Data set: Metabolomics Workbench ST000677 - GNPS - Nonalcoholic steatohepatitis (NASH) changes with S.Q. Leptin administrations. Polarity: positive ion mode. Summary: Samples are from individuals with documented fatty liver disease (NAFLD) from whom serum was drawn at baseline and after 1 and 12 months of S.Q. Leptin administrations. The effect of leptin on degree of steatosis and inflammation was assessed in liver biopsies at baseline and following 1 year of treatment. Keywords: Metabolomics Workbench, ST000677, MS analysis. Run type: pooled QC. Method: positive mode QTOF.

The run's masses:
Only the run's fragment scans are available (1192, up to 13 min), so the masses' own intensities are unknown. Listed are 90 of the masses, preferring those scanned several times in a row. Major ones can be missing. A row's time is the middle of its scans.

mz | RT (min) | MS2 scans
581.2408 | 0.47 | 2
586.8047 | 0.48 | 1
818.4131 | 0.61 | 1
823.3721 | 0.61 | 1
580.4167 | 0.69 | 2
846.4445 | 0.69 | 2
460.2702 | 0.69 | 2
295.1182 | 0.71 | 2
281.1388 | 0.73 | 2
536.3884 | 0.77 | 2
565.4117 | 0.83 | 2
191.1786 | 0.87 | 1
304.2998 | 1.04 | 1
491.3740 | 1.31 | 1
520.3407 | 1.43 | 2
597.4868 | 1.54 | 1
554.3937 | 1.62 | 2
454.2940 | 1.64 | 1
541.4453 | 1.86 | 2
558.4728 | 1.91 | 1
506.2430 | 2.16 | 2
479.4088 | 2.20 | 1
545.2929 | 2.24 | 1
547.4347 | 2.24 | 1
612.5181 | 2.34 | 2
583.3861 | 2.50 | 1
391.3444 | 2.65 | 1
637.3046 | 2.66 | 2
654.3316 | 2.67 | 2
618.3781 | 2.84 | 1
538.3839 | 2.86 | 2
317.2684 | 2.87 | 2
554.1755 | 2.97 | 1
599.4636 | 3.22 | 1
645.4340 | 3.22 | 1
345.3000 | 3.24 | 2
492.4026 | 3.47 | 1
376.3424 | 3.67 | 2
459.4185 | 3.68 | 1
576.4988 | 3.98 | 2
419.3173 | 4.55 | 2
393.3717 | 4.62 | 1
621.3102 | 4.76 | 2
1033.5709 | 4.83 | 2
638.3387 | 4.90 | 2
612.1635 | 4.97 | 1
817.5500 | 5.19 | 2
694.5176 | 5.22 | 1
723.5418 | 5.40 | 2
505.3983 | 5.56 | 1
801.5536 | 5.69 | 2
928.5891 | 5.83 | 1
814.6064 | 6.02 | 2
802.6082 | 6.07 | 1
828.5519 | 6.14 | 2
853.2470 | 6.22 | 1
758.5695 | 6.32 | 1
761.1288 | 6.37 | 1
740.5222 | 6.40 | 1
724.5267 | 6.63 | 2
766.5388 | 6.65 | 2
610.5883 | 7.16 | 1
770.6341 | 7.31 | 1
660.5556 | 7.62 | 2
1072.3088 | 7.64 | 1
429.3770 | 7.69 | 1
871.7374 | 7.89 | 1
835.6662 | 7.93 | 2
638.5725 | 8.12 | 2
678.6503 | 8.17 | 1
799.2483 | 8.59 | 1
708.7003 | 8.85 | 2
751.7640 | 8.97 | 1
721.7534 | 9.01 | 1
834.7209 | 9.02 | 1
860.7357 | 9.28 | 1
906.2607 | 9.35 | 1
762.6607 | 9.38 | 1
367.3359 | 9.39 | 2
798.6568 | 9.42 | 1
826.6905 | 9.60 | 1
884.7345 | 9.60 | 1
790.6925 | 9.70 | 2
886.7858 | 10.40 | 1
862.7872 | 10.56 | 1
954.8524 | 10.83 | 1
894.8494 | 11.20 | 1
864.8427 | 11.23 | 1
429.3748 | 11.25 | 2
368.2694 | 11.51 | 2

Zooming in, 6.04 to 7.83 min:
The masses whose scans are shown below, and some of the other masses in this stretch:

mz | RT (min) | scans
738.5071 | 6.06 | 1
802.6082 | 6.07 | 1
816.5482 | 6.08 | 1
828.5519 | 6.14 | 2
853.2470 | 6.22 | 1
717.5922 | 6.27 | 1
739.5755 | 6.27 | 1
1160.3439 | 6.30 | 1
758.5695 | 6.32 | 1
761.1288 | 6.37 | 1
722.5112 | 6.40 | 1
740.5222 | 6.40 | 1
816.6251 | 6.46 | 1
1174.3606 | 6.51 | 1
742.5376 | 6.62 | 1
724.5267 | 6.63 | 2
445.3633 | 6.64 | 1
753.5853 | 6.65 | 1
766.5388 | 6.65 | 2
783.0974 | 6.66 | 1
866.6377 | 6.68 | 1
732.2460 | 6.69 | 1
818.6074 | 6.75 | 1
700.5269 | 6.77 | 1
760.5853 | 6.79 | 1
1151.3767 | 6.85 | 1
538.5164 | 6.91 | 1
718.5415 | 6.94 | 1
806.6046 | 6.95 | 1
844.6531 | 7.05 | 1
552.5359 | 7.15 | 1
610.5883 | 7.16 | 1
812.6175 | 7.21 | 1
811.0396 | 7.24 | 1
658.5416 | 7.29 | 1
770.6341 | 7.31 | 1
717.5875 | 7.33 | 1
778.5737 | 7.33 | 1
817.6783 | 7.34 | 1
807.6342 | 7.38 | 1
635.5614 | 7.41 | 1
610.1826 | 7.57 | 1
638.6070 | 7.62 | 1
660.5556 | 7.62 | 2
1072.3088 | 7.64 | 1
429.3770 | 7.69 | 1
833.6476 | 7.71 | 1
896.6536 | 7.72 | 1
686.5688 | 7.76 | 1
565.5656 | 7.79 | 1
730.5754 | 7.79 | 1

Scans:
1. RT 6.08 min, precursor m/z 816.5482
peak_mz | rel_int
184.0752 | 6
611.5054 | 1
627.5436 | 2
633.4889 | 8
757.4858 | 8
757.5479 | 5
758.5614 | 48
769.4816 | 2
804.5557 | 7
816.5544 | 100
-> Best ion formula, uncertain: C45H80NNaO8P+. This scan alone may not settle the call.

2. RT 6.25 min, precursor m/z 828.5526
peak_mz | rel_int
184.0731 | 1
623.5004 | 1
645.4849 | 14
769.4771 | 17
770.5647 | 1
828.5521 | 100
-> C46H80NNaO8P+; most likely C46H80NO8P as [M+Na]+. No structure assigned. Estimated probability 0.92. Likely class: Glycerophospholipids.
Annotated peaks:
828.5521 C46H80NNaO8P+ (precursor)
769.4771 C43H71NaO8P+ (loss of C3H9N)

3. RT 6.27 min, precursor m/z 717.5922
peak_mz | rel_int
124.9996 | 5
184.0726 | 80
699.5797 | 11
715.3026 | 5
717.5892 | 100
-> SM 35:1;O2, C40H81N2O6P, [M+H]+; sphingomyelin by its class-specific fragments.
Annotated peaks:
717.5892 C40H82N2O6P+ (precursor)
699.5797 C40H80N2O5P+ (loss of H2O)
184.0726 C5H15NO4P+
124.9996 C2H6O4P+

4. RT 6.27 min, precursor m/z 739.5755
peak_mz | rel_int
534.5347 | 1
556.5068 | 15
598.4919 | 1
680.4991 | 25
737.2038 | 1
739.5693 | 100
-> Appears at about the same time as scan 3, and together they fit one molecule, C40H81N2O6P, as [M+H]+ there and [M+Na]+ here. The ion is then C40H81N2NaO6P+.
Annotated peaks:
739.5693 C40H81N2NaO6P+ (precursor)
680.4991 C37H72NNaO6P+ (loss of C3H9N)

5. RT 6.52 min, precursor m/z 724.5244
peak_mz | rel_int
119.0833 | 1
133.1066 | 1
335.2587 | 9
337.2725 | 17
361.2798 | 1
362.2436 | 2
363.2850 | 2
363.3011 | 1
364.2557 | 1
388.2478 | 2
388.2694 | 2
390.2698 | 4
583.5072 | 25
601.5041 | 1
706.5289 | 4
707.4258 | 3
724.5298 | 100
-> Composition C41H75NO7P+; not identified further. Estimated probability 0.99. Likely class: Glycerophospholipids.
Annotated peaks:
724.5298 C41H75NO7P+ (precursor)
583.5072 C39H67O3+ (loss of C2H8NO4P)
388.2478 C23H34NO4+
362.2436 C18H37NO4P+
337.2725 C21H37O3+
335.2587 C21H35O3+

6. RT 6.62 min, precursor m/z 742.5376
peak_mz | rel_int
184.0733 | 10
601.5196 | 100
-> Best ion formula, uncertain: C41H77NO8P+. Estimated probability 0.83. Likely class: Glycerophospholipids.
Annotated peaks:
601.5196 C39H69O4+ (loss of C2H8NO4P)
184.0733 C5H15NO4P+

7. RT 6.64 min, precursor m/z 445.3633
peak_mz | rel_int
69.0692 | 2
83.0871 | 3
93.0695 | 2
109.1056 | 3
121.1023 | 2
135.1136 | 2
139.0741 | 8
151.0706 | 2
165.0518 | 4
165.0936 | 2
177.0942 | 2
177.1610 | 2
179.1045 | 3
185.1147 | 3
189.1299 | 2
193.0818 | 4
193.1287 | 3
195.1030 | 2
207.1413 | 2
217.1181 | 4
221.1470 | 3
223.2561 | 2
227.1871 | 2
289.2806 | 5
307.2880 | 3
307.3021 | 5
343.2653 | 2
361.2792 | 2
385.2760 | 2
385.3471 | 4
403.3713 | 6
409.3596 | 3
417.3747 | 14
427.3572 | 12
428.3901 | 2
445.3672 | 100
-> Small ions: 93.0695 C7H9+, 69.0692 C5H9+. No confident formula. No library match.

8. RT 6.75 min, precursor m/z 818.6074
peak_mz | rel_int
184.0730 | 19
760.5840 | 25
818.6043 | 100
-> Best ion formula, uncertain: C48H85NO7P+. This scan alone may not settle the call.

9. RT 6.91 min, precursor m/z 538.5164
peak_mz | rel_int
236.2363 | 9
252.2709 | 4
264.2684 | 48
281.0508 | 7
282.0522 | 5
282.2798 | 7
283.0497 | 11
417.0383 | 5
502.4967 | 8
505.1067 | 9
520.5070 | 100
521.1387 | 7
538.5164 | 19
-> A weak lead: Cer 34:1;O2, C34H67NO3, [M+H]+. Estimated probability 0.61.
Annotated peaks:
538.5164 C34H68NO3+ (precursor)
520.5070 C34H66NO2+ (loss of H2O)
502.4967 C34H64NO+ (loss of 2 H2O)
282.2798 C18H36NO+
264.2684 C18H34N+
236.2363 C16H30N+

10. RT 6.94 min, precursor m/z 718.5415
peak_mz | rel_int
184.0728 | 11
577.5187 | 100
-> Best ion formula, uncertain: C39H77NO8P+. Estimated probability 0.80.
Annotated peaks:
577.5187 C37H69O4+ (loss of C2H8NO4P)
184.0728 C5H15NO4P+

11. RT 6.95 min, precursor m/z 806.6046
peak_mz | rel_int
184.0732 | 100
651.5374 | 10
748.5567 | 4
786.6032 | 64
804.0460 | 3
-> Best ion formula, uncertain: C47H85NO7P+. Estimated probability 0.64.
Annotated peaks:
184.0732 C5H15NO4P+

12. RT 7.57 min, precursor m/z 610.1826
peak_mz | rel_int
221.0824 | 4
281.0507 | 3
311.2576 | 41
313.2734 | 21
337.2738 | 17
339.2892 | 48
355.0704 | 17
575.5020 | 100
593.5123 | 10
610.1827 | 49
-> Likely siloxane background ion. Estimated probability 0.95.

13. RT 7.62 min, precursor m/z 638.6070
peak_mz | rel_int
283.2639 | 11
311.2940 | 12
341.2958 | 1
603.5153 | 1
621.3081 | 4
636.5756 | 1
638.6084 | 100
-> Best ion formula, uncertain: C40H80NO4+. Estimated probability 0.87.
Annotated peaks:
638.6084 C40H80NO4+ (precursor)
311.2940 C20H39O2+
283.2639 C18H35O2+

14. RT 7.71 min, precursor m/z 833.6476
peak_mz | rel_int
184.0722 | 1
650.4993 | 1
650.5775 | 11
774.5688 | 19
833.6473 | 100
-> Composition C47H91N2NaO6P+; not identified further.

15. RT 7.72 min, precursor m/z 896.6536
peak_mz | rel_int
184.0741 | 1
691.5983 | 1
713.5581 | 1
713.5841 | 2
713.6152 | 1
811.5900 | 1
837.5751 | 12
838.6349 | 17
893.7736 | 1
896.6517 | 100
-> Composition C52H92NNaO7P+; not identified further.

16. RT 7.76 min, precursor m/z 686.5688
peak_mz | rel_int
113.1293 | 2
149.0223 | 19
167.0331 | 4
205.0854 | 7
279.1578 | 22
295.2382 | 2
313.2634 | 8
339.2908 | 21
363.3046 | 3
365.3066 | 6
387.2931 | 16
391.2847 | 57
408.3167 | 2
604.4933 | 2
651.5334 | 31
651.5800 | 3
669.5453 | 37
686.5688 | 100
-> Best ion formula, uncertain: C43H76NO5+. Estimated probability 0.83. Likely class: Glycerolipids.
Annotated peaks:
686.5688 C43H76NO5+ (precursor)
669.5453 C43H73O5+ (loss of NH3)
651.5334 C43H71O4+ (loss of H2O + NH3)
391.2847 C24H39O4+
363.3046 C27H39+
279.1578 C16H23O4+
205.0854 C12H13O3+
167.0331 C8H7O4+
149.0223 C8H5O3+

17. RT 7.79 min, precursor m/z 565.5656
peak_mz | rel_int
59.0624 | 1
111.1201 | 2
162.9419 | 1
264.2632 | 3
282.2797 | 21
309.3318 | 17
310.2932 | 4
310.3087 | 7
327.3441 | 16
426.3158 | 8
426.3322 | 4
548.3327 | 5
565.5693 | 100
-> Composition C36H73N2O2+; not identified further. This scan alone may not settle the call.

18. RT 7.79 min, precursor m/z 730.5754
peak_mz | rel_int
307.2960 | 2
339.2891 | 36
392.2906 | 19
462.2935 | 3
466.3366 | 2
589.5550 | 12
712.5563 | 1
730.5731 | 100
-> A weak lead: PE O-36:2, C41H80NO7P, [M+H]+. Estimated probability 0.55.
Annotated peaks:
730.5731 C41H81NO7P+ (precursor)
589.5550 C39H73O3+ (loss of C2H8NO4P)
392.2906 C20H43NO4P+
339.2891 C21H39O3+

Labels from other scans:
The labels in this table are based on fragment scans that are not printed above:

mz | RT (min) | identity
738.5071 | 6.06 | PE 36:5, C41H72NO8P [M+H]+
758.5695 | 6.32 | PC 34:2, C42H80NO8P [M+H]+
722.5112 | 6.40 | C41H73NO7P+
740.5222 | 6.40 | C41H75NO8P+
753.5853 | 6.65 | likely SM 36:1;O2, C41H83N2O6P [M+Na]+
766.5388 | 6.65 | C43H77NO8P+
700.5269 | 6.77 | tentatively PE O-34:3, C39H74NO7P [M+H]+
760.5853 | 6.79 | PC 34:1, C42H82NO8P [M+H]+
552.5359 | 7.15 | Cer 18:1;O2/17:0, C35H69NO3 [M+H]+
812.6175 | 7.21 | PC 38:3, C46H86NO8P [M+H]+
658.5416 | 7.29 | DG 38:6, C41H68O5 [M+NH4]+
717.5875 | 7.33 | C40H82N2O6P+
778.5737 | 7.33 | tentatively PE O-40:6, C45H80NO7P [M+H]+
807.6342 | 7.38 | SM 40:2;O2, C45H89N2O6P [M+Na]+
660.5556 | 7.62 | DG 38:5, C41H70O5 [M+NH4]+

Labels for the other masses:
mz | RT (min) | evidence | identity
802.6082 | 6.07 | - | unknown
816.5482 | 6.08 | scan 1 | tentatively C45H80NNaO8P+
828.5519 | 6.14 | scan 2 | probably C46H80NO8P [M+Na]+
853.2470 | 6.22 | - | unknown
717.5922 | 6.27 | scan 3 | SM 35:1;O2, C40H81N2O6P [M+H]+
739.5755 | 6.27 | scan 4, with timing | probably [M+Na]+ of the molecule that gives 717.5922 (SM 35:1;O2)
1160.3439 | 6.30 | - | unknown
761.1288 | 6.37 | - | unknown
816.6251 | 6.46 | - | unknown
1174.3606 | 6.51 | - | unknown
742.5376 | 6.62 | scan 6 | tentatively C41H77NO8P+
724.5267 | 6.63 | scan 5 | C41H75NO7P+
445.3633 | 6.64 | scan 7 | unknown
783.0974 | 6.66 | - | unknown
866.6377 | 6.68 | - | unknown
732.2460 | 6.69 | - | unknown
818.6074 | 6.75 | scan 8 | tentatively C48H85NO7P+
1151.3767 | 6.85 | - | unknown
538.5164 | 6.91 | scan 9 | tentatively Cer 34:1;O2, C34H67NO3 [M+H]+
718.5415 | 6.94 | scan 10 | tentatively C39H77NO8P+
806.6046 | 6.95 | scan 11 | tentatively C47H85NO7P+
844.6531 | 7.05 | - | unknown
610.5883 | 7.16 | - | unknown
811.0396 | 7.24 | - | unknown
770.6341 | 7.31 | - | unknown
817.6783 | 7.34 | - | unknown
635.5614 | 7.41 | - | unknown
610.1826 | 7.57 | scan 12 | probably a siloxane background ion
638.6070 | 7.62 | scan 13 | tentatively C40H80NO4+
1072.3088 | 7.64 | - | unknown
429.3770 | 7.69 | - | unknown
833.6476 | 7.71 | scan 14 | probably C47H91N2NaO6P+
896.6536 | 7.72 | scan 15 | probably C52H92NNaO7P+
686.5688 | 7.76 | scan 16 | tentatively C43H76NO5+
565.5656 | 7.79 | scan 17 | probably C36H73N2O2+
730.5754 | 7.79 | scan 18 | tentatively PE O-36:2, C41H80NO7P [M+H]+

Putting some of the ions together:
- At 6.27 min, 2 masses probably come from one molecule, SM 35:1;O2 (C40H81N2O6P): 717.5922 [M+H]+ and 739.5755 [M+Na]+.